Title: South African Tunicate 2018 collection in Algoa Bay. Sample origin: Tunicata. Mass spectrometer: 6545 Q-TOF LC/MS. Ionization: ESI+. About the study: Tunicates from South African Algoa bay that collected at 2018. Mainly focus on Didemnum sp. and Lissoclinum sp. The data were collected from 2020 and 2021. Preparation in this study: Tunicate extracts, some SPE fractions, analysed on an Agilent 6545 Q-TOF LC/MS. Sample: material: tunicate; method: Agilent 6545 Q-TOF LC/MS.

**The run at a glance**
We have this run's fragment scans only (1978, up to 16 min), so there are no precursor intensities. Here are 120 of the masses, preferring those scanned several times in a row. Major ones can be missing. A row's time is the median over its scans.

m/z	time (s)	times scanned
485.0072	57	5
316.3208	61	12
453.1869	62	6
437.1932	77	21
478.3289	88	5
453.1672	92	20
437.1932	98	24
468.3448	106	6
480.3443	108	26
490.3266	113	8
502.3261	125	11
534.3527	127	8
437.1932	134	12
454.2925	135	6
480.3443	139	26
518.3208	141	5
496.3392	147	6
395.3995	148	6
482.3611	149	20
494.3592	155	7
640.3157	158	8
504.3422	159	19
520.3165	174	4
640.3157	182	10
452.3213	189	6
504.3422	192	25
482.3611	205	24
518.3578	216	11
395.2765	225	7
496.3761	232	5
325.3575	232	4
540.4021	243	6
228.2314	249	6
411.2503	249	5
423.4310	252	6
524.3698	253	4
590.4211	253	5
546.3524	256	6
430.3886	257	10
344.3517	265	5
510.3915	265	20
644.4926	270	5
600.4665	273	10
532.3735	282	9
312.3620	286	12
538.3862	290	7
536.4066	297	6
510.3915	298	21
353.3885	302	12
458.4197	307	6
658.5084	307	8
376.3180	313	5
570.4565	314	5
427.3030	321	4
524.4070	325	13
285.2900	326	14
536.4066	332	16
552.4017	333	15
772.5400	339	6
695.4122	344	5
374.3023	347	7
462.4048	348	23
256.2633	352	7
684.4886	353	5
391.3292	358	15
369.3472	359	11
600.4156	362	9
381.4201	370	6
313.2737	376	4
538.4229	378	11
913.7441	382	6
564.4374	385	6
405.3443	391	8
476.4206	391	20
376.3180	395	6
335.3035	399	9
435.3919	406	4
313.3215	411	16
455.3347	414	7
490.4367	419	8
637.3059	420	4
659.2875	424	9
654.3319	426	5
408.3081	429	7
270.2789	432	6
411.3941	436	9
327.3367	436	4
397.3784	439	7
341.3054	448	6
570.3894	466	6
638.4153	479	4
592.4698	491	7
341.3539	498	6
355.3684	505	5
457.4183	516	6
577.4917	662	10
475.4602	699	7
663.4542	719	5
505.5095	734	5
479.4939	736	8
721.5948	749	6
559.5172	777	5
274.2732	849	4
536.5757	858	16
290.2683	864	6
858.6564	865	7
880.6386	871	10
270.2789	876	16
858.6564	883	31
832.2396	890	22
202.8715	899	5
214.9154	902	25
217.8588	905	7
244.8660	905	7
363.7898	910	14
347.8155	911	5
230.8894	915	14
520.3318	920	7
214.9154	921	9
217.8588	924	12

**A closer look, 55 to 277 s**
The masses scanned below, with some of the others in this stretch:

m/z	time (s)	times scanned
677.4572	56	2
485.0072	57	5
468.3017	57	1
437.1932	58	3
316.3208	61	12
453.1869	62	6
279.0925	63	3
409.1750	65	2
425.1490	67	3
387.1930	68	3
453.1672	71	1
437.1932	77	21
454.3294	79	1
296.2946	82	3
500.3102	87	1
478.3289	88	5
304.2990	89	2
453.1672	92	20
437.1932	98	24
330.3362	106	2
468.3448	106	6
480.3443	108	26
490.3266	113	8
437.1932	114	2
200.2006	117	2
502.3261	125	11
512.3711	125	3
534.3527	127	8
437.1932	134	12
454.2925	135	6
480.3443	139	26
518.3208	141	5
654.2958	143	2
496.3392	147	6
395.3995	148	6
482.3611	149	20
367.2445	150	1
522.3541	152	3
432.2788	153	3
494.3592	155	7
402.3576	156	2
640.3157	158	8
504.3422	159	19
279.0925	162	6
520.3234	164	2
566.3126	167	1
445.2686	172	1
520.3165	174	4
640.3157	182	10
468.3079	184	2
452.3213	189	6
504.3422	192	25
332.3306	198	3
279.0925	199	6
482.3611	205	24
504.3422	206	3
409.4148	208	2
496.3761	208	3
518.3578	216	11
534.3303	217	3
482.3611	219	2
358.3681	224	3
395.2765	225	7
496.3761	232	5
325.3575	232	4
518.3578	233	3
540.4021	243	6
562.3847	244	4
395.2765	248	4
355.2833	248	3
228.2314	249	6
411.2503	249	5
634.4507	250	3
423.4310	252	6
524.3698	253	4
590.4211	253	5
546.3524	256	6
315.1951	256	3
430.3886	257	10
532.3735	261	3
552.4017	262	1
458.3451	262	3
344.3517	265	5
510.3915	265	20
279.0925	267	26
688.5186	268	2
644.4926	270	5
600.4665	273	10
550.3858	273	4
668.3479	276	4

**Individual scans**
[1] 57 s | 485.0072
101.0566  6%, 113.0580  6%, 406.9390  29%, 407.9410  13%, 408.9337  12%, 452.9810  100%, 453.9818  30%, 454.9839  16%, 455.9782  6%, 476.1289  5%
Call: Reads as inorganic or metal-containing ion. Estimated probability 0.65.

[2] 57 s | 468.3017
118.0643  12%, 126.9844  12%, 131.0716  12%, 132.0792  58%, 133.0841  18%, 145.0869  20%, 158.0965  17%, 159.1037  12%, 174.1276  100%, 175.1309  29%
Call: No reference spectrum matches. No formula scored well. Small ions: 174.1276 C12H16N+, 118.0643 C8H8N+.

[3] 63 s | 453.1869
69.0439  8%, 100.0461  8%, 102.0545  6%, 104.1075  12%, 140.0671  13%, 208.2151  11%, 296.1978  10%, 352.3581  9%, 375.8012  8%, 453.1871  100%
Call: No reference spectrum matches. No formula scored well. Small ions: 102.0545 C4H8NO2+, 69.0439 C3H5N2+.

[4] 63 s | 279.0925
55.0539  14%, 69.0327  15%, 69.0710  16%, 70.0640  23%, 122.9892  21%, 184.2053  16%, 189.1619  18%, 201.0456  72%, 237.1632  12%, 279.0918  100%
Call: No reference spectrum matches. Candidate ion formulas, none certain: C10H20N2O3PS+, score 0.14. Neutral losses: C6H6 to 201.0456. Small ions: 70.0640 C4H8N+, 55.0539 C4H7+. Commonly read as 70.0640 (proline immonium), though other structures fit.

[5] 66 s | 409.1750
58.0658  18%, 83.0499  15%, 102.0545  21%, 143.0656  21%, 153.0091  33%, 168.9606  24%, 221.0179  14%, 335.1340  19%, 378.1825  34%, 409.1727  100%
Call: Tentative composition C23H25N2O5+. A better scan would help confirm this.

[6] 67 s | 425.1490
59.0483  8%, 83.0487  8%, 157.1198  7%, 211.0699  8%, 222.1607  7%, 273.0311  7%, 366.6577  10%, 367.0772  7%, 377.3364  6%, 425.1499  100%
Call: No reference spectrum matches. No formula scored well. Small ions: 83.0487 C5H7O+, 59.0483 C3H7O+.

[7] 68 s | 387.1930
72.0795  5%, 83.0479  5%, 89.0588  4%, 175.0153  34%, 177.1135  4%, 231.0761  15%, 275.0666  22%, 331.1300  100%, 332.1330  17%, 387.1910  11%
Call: Tentative composition C19H32O6P+. A better scan would help confirm this. Estimated probability 0.73.
Chance of each structure for C19H31O6P [M+H]+: 11% CC(C)(C)c1ccc(OP2(=O)OCC(CO)(CO)CO2)c(C(C)(C)C)c1 (in silico); 89% other
Peak assignments: m/z 83.0479 C5H7O+; m/z 89.0588 C4H9O2+; m/z 175.0153 C6H8O4P+; m/z 231.0761 C10H16O4P+ loss of C9H16O2; m/z 275.0666 C11H16O6P+ loss of C8H16; m/z 331.1300 C15H24O6P+ loss of C4H8; m/z 387.1910 C19H32O6P+ precursor

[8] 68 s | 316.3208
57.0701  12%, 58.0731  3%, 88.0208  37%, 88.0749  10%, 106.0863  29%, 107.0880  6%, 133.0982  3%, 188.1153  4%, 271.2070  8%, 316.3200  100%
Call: Likely formula C19H41NO2 ([M+H]+, ion C19H42NO2+). Estimated probability 0.84.
Chance of each structure: 20% 2-[2-hydroxyethyl(pentadecyl)amino]ethanol, CCCCCCCCCCCCCCCN(CCO)CCO as [M+H]+; 11% Methyl stearate, CCCCCCCCCCCCCCCCCC(=O)OC as [M+NH4]+; 9% FA 19:0, CCCCCCCCCCCCCCCCCCC(=O)O as [M+NH4]+; 60% other
Peak assignments: m/z 57.0701 C4H9+; m/z 88.0749 C4H10NO+; m/z 106.0863 C4H12NO2+; m/z 316.3200 C19H42NO2+ precursor

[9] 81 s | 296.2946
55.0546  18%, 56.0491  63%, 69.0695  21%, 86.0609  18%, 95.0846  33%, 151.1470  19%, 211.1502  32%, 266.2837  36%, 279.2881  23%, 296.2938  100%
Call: The ion is C19H38NO+.

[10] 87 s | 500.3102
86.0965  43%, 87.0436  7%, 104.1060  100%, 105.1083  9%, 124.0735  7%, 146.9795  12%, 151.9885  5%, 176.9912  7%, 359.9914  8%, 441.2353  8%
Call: Tentatively the lipid LPC O-16:2 (C24H48NO6P, [M+Na]+). Estimated probability 0.57.
Peak assignments: m/z 86.0965 C5H12N+; m/z 87.0436 C4H7O2+; m/z 104.1060 C5H14NO+; m/z 124.0735 C5H11NNaO+; m/z 176.9912 C3H7NaO5P+; m/z 441.2353 C21H39NaO6P+ loss of C3H9N

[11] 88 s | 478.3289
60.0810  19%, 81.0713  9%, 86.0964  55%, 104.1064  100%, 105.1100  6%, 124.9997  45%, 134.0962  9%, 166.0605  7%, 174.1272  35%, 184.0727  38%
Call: Elutes with scan 10, and the two masses fit one molecule, C24H48NO6P, as [M+Na]+ there and [M+H]+ here. Likely the lipid LPC O-16:2 (C24H48NO6P, [M+H]+). Estimated probability 0.75.
Peak assignments: m/z 60.0810 C3H10N+; m/z 86.0964 C5H12N+; m/z 104.1064 C5H14NO+; m/z 124.9997 C2H6O4P+; m/z 134.0962 C9H12N+; m/z 174.1272 C12H16N+; m/z 184.0727 C5H15NO4P+

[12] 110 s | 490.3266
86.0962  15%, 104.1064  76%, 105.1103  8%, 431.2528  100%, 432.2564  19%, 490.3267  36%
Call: Likely the lipid LPC O-15:0 (C23H50NO6P, [M+Na]+). Estimated probability 0.72.
Peak assignments: m/z 86.0962 C5H12N+; m/z 104.1064 C5H14NO+; m/z 431.2528 C20H41NaO6P+ loss of C3H9N; m/z 490.3267 C23H50NNaO6P+ precursor

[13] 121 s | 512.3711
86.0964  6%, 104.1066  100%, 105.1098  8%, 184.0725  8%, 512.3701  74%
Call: Tentative composition C25H55NO7P+. Estimated probability 0.82.
Peak assignments: m/z 86.0964 C5H12N+; m/z 104.1066 C5H14NO+; m/z 184.0725 C5H15NO4P+; m/z 512.3701 C25H55NO7P+ precursor

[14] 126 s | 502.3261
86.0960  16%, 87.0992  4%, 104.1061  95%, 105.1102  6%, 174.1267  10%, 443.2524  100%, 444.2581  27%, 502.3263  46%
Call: Likely formula C24H50NO6P ([M+Na]+, ion C24H50NNaO6P+). Estimated probability 0.98.
Peak assignments: m/z 86.0960 C5H12N+; m/z 104.1061 C5H14NO+; m/z 174.1267 C12H16N+; m/z 443.2524 C21H41NaO6P+ loss of C3H9N; m/z 502.3263 C24H50NNaO6P+ precursor

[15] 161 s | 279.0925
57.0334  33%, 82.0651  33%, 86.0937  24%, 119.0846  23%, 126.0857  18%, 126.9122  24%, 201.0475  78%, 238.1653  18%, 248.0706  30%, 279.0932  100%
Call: Tentative composition C18H16OP+.

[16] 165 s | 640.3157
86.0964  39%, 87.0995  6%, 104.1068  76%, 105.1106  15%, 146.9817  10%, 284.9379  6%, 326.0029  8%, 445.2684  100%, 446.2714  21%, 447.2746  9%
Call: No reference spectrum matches. No formula scored well. Small ions: 104.1068 C5H14NO+, 86.0964 C5H12N+. Commonly read as 104.1068 (choline), though other structures fit.

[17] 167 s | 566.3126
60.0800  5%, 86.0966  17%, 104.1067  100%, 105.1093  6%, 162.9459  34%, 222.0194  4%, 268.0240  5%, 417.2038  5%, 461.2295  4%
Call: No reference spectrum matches. Candidate ion formulas, none certain: C28H49NNaO7S+, score 0.17. Small ions: 104.1067 C5H14NO+, 86.0966 C5H12N+, 60.0800 C3H10N+. Commonly read as 104.1067 (choline), though other structures fit.

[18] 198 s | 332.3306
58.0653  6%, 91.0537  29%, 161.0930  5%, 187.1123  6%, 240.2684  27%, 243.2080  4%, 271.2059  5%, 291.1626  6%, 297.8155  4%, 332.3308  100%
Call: [M]+ of C23H42N; a weak lead is Benzyl-dimethyl-tetradecylammonium, CCCCCCCCCCCCCC[N+](C)(C)Cc1ccccc1 or something close to it. Estimated probability 0.57.
Peak assignments: m/z 58.0653 C3H8N+; m/z 91.0537 C7H7+; m/z 240.2684 C16H34N+ loss of C7H8; m/z 332.3308 C23H42N+ precursor

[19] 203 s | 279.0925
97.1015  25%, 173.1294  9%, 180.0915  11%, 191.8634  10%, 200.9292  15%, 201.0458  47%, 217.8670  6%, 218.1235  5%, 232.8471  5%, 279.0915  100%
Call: [M+H]+ of C18H15OP, probably Triphenylphosphine oxide, O=P(c1ccccc1)(c1ccccc1)c1ccccc1.

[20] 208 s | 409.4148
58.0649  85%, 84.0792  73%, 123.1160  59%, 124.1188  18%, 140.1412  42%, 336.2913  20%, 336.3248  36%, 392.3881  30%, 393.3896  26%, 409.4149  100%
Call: Likely formula C26H52N2O ([M+H]+, ion C26H53N2O+).

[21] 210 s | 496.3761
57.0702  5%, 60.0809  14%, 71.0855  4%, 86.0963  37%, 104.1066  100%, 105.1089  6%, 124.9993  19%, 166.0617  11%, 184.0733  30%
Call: Tentatively the lipid LPC O-17:0 (C25H54NO6P, [M+H]+). Estimated probability 0.67.
Peak assignments: m/z 57.0702 C4H9+; m/z 60.0809 C3H10N+; m/z 71.0855 C5H11+; m/z 86.0963 C5H12N+; m/z 104.1066 C5H14NO+; m/z 124.9993 C2H6O4P+; m/z 166.0617 C5H13NO3P+; m/z 184.0733 C5H15NO4P+

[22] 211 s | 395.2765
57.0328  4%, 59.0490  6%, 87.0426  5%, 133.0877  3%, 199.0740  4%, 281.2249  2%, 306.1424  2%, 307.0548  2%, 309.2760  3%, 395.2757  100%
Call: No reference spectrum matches. No formula scored well. Neutral losses: C3H2O3 to 309.2760. Small ions: 59.0490 C3H7O+, 57.0328 C3H5O+.

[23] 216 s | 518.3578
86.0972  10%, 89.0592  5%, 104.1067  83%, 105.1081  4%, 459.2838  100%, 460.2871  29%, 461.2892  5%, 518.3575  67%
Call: Likely the lipid LPC O-17:0 (C25H54NO6P, [M+Na]+). Estimated probability 0.73.
Peak assignments: m/z 104.1067 C5H14NO+; m/z 459.2838 C22H45NaO6P+ loss of C3H9N; m/z 518.3575 C25H54NNaO6P+ precursor

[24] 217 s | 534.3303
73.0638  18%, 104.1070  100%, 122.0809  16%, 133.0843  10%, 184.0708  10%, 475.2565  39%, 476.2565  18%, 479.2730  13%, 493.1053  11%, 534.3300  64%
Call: Appears at about the same time as scan 23, and the two masses fit one molecule, C25H54NO6P, as [M+Na]+ there and [M+K]+ here. Going by this scan only: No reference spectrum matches. No formula scored well. Neutral losses: C3H9N to 475.2565. Small ions: 122.0809 C4H12NO3+, 104.1070 C5H14NO+. Commonly read as 104.1070 (choline), though other structures fit.

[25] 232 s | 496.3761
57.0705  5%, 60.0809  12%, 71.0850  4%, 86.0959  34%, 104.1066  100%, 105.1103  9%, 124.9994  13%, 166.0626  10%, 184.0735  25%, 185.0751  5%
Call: Tentatively the lipid LPC O-17:0 (C25H54NO6P, [M+H]+). Estimated probability 0.66.
Peak assignments: m/z 57.0705 C4H9+; m/z 60.0809 C3H10N+; m/z 71.0850 C5H11+; m/z 86.0959 C5H12N+; m/z 104.1066 C5H14NO+; m/z 124.9994 C2H6O4P+; m/z 166.0626 C5H13NO3P+

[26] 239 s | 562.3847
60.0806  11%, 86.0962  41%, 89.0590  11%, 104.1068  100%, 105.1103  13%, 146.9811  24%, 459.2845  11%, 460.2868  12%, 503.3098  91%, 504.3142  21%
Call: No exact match. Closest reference: LPC 20:0 ([M+Na]+ 574.3843), shifted by -12.0000 (-C). That gives C27H58NO7P ([M+Na]+). The link is tentative.
Peak assignments: m/z 60.0806 C3H10N+; m/z 86.0962 C5H12N+; m/z 104.1068 C5H14NO+; m/z 146.9811 C2H5NaO4P+; m/z 503.3098 C24H49NaO7P+ loss of C3H9N

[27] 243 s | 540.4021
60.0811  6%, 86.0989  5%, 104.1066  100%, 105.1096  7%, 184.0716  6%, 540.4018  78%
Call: Appears at about the same time as scan 26, and together they fit one molecule, C27H58NO7P, as [M+Na]+ there and [M+H]+ here. That would make the ion C27H59NO7P+.
Peak assignments: m/z 60.0811 C3H10N+; m/z 104.1066 C5H14NO+; m/z 184.0716 C5H15NO4P+; m/z 540.4018 C27H59NO7P+ precursor

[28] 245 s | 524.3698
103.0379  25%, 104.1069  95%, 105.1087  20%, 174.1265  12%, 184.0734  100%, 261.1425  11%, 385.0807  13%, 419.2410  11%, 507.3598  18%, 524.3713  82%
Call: Lipid: LPC 18:0 (C26H54NO7P, [M+H]+).
Peak assignments: m/z 103.0379 C4H7O3+; m/z 104.1069 C5H14NO+; m/z 174.1265 C12H16N+; m/z 184.0734 C5H15NO4P+; m/z 524.3713 C26H55NO7P+ precursor

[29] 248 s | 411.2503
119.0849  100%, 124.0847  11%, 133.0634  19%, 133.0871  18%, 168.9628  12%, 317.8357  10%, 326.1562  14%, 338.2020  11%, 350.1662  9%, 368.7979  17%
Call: Tentative composition C24H36NaO4+. A better scan would help confirm this. Estimated probability 0.89.
Peak assignments: m/z 119.0849 C9H11+; m/z 133.0634 C9H9O+

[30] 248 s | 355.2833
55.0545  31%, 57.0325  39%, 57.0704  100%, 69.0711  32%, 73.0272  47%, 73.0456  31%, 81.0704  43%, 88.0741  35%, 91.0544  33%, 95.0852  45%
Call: Tentatively the lipid MG 18:2 (C21H38O4, [M+H]+). Estimated probability 0.58.
Peak assignments: m/z 55.0545 C4H7+; m/z 57.0325 C3H5O+; m/z 57.0704 C4H9+; m/z 73.0272 C3H5O2+; m/z 81.0704 C6H9+; m/z 91.0544 C7H7+; m/z 95.0852 C7H11+

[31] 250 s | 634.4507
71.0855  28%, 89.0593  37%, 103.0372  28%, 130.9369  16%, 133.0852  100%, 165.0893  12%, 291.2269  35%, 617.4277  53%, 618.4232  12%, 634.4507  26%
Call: [M+NH4]+ of C33H60O10; probably Nonoxynol-9, CCCCCCCCCc1ccc(OCCOCCOCCOCCOCCOCCOCCOCCOCCO)cc1 or a near isomer. A better scan would help confirm this. Estimated probability 0.82.
Peak assignments: m/z 71.0855 C5H11+; m/z 89.0593 C4H9O2+; m/z 133.0852 C6H13O3+; m/z 165.0893 C10H13O2+; m/z 634.4507 C33H64NO10+ precursor

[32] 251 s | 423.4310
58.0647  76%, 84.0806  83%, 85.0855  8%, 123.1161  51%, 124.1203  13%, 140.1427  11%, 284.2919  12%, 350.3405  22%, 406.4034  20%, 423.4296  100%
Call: [M+H]+ of C27H54N2O; probably N-(2,2,6,6-tetramethylpiperidin-4-yl)octadecanamide, CCCCCCCCCCCCCCCCCC(=O)NC1CC(C)(C)NC(C)(C)C1 or a near isomer. Estimated probability 0.75.
Peak assignments: m/z 58.0647 C3H8N+; m/z 84.0806 C5H10N+; m/z 123.1161 C9H15+; m/z 140.1427 C9H18N+; m/z 350.3405 C23H44NO+ loss of C4H11N; m/z 406.4034 C27H52NO+ loss of NH3; m/z 423.4296 C27H55N2O+ precursor

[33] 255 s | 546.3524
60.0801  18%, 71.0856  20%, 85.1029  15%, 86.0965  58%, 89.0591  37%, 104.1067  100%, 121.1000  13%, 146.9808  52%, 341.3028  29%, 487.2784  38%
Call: Comes out with scan 28, and the two masses fit one molecule, C26H54NO7P, as [M+H]+ there and [M+Na]+ here. C26H54NO7P, [M+Na]+: LPC 18:0 or an isomer (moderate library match). The spectrum gives chain length, not branching or attachment site.
Peak assignments: m/z 60.0801 C3H10N+; m/z 71.0856 C5H11+; m/z 86.0965 C5H12N+; m/z 104.1067 C5H14NO+; m/z 146.9808 C2H5NaO4P+; m/z 341.3028 C21H41O3+; m/z 487.2784 C23H45NaO7P+ loss of C3H9N

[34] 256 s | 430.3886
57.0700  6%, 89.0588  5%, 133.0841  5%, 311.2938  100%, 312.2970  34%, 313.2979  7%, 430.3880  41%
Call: Tentative composition C25H52NO4+. A better scan would help confirm this. Estimated probability 0.76.
Peak assignments: m/z 57.0700 C4H9+; m/z 311.2938 C20H39O2+ loss of C5H13NO2; m/z 430.3880 C25H52NO4+ precursor

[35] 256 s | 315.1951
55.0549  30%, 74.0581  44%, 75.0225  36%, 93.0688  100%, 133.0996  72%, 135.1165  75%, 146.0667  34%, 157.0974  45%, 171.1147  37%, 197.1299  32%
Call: The ion is C20H27O3+.

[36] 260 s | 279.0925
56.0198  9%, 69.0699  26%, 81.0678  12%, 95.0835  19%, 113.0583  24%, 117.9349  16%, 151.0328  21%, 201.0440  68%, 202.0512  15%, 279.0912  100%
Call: The ion is C18H16OP+. A better scan would help confirm this. Some main peaks are unassigned, so the spectrum may be mixed.

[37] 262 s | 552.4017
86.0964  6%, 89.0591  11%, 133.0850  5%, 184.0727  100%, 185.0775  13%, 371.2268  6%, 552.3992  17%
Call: Likely the lipid LPC 20:0 or its isomer PC O-20:0 (C28H58NO7P, [M+H]+). Estimated probability 0.78.
Peak assignments: m/z 86.0964 C5H12N+; m/z 184.0727 C5H15NO4P+; m/z 552.3992 C28H59NO7P+ precursor

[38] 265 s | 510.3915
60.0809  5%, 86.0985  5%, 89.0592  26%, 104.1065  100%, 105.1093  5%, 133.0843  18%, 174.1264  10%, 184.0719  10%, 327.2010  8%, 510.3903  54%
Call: Likely formula C26H56NO6P ([M+H]+, ion C26H57NO6P+). Estimated probability 0.93. Class: Glycerophospholipids.
Peak assignments: m/z 60.0809 C3H10N+; m/z 104.1065 C5H14NO+; m/z 174.1264 C12H16N+; m/z 184.0719 C5H15NO4P+; m/z 510.3903 C26H57NO6P+ precursor

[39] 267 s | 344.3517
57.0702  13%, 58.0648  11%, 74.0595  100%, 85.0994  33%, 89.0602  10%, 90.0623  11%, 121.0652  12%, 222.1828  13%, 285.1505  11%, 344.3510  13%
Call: Tentative composition C21H46NO2+. Estimated probability 0.69.
Peak assignments: m/z 57.0702 C4H9+; m/z 58.0648 C3H8N+; m/z 74.0595 C3H8NO+; m/z 344.3510 C21H46NO2+ precursor

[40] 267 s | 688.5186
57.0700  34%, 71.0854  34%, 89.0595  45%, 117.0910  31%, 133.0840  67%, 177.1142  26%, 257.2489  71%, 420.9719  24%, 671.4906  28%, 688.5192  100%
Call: The ion is C34H74NO12+. Estimated probability 0.95. Class: Organooxygen compounds.
Peak assignments: m/z 57.0700 C4H9+; m/z 71.0854 C5H11+; m/z 89.0595 C4H9O2+; m/z 117.0910 C6H13O2+; m/z 177.1142 C11H15NO+•; m/z 671.4906 C34H71O12+ loss of NH3; m/z 688.5192 C34H74NO12+ precursor

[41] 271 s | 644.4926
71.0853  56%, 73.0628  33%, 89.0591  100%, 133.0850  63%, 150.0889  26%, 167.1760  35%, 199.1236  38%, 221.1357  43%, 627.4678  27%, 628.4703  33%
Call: [M+NH4]+ of C32H66O11; a weak lead is CCCCCCCCCCCCOCCOCCOCCOCCOCCOCCOCCOCCOCCOCCO or something close to it. Estimated probability 0.70. Class: Organooxygen compounds.
Peak assignments: m/z 71.0853 C5H11+; m/z 89.0591 C4H9O2+; m/z 133.0850 C6H13O3+; m/z 627.4678 C32H67O11+ loss of NH3

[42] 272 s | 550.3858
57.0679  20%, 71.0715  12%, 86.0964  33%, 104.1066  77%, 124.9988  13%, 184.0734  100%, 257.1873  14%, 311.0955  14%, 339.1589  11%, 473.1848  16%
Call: Fragments are those of a lysophosphatidylcholine. Mass fits LPC 20:1, C28H56NO7P, as [M+H]+. Double-bond position and branching are not determined.
Peak assignments: m/z 86.0964 C5H12N+; m/z 104.1066 C5H14NO+; m/z 124.9988 C2H6O4P+; m/z 184.0734 C5H15NO4P+

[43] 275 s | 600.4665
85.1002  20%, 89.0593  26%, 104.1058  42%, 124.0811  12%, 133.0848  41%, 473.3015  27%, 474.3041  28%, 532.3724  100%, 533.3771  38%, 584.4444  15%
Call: The ion is C30H66NO10+. Some main peaks are unassigned, so the spectrum may be mixed.

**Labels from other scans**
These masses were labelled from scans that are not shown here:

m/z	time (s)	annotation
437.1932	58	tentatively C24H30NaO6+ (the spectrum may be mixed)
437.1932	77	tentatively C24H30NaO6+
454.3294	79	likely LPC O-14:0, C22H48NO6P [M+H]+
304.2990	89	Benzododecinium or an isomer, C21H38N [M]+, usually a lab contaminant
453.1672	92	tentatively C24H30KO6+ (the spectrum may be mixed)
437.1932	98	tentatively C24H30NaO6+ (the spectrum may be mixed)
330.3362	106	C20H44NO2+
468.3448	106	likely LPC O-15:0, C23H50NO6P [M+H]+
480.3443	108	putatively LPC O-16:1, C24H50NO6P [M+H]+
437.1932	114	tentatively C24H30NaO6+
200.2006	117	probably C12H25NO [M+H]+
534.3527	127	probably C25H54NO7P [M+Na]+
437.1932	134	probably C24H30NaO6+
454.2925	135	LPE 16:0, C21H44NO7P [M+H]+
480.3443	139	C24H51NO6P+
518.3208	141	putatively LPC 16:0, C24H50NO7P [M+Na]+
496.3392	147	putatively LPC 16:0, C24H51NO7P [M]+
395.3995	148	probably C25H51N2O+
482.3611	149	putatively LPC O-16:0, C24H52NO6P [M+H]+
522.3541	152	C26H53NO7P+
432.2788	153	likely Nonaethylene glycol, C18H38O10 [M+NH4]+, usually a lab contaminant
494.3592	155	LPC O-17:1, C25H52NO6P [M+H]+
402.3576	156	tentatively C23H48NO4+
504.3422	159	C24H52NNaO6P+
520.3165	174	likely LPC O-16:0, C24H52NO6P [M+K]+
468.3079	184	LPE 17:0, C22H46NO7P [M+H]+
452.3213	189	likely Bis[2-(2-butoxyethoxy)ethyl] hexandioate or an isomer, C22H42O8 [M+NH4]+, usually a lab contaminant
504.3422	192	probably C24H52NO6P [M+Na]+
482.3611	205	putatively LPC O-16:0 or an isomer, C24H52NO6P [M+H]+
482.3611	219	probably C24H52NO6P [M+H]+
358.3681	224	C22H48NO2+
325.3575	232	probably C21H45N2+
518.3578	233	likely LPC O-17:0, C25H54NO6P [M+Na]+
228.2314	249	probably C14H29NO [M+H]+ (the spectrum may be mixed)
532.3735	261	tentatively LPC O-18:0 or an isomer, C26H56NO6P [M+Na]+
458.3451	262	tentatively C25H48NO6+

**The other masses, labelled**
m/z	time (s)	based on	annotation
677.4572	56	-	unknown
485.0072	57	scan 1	probably an inorganic or metal-containing ion
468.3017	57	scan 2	unknown
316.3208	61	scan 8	probably C19H41NO2 [M+H]+
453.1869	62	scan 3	unknown
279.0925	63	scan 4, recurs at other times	unknown (perhaps background, or a peak's tail)
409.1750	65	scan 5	tentatively C23H25N2O5+
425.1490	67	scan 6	unknown
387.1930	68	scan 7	tentatively C19H32O6P+
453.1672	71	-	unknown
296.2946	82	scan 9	probably C19H38NO+
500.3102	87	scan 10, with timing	probably [M+Na]+ of the molecule that gives 478.3289 (likely LPC O-16:2)
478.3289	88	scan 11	likely LPC O-16:2, C24H48NO6P [M+H]+
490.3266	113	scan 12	likely LPC O-15:0, C23H50NO6P [M+Na]+
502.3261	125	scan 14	probably C24H50NO6P [M+Na]+
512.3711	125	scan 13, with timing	probably [M+H]+ of the molecule that gives 534.3527 (C25H54NO7P)
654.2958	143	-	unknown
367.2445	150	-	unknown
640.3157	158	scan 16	unknown
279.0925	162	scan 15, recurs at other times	tentatively C18H16OP+ (perhaps background, or a peak's tail)
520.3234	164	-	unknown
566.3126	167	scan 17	unknown
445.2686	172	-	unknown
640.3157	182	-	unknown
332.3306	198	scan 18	tentatively Benzyl-dimethyl-tetradecylammonium or an isomer, C23H42N [M]+, usually a lab contaminant
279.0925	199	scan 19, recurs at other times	likely Triphenylphosphine oxide, C18H15OP [M+H]+, usually a lab contaminant (perhaps background, or a peak's tail)
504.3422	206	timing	probably [M+Na]+ of the molecule that gives 482.3611 (putatively LPC O-16:0 or an isomer)
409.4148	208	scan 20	probably C26H52N2O [M+H]+
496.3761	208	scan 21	tentatively LPC O-17:0, C25H54NO6P [M+H]+
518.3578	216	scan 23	likely LPC O-17:0, C25H54NO6P [M+Na]+
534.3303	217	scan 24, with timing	probably [M+K]+ of the molecule that gives 518.3578 (likely LPC O-17:0)
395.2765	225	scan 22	unknown
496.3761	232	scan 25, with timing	probably [M+H]+ of the molecule that gives 518.3578 (likely LPC O-17:0)
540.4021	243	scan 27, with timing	probably [M+H]+ of the molecule that gives 562.3847 (C27H58NO7P)
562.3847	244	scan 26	probably C27H58NO7P [M+Na]+
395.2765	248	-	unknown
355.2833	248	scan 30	tentatively MG 18:2, C21H38O4 [M+H]+
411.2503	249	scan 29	tentatively C24H36NaO4+
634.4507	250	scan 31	likely Nonoxynol-9 or an isomer, C33H60O10 [M+NH4]+, usually a lab contaminant
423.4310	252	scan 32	likely N-(2,2,6,6-tetramethylpiperidin-4-yl)octadecanamide or an isomer, C27H54N2O [M+H]+, usually a lab contaminant
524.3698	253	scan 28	LPC 18:0, C26H54NO7P [M+H]+
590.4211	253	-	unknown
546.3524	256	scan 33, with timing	probably [M+Na]+ of the molecule that gives 524.3698 (LPC 18:0)
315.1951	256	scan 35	probably C20H27O3+
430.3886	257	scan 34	tentatively C25H52NO4+
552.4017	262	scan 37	likely LPC 20:0 or its isomer PC O-20:0, C28H58NO7P [M+H]+, often an added standard
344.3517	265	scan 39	tentatively C21H46NO2+
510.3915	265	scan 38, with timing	probably [M+H]+ of the molecule that gives 532.3735 (tentatively LPC O-18:0 or an isomer)
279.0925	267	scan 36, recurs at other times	probably C18H16OP+ (the spectrum may be mixed) (perhaps background, or a peak's tail)
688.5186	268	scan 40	C34H74NO12+
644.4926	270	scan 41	tentatively CCCCCCCCCCCCOCCOCCOCCOCCOCCOCCOCCOCCOCCOCCO or an isomer, C32H66O11 [M+NH4]+, usually a lab contaminant
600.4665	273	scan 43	probably C30H66NO10+ (the spectrum may be mixed)
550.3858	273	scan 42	LPC 20:1, C28H56NO7P [M+H]+
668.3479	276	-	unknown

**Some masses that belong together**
- At 88 s, 2 masses probably come from one molecule, likely LPC O-16:2 (C24H48NO6P): 478.3289 [M+H]+ and 500.3102 [M+Na]+.
- At 127 s, 2 masses probably come from one molecule, C25H54NO7P: 534.3527 [M+Na]+ and 512.3711 [M+H]+.
- At 205 s, 2 masses probably come from one molecule, putatively LPC O-16:0 or an isomer (C24H52NO6P): 482.3611 [M+H]+ and 504.3422 [M+Na]+.
- At 216 s, 2 masses probably come from one molecule, likely LPC O-17:0 (C25H54NO6P): 518.3578 [M+Na]+ and 534.3303 [M+K]+.
- At 233 s, 2 masses probably come from one molecule, likely LPC O-17:0 (C25H54NO6P): 518.3578 [M+Na]+ and 496.3761 [M+H]+.
- At 244 s, 2 masses probably come from one molecule, C27H58NO7P: 562.3847 [M+Na]+ and 540.4021 [M+H]+.
- At 253 s, 2 masses probably come from one molecule, LPC 18:0 (C26H54NO7P): 524.3698 [M+H]+ and 546.3524 [M+Na]+.
- At 261 s, 2 masses probably come from one molecule, tentatively LPC O-18:0 or an isomer (C26H56NO6P): 532.3735 [M+Na]+ and 510.3915 [M+H]+.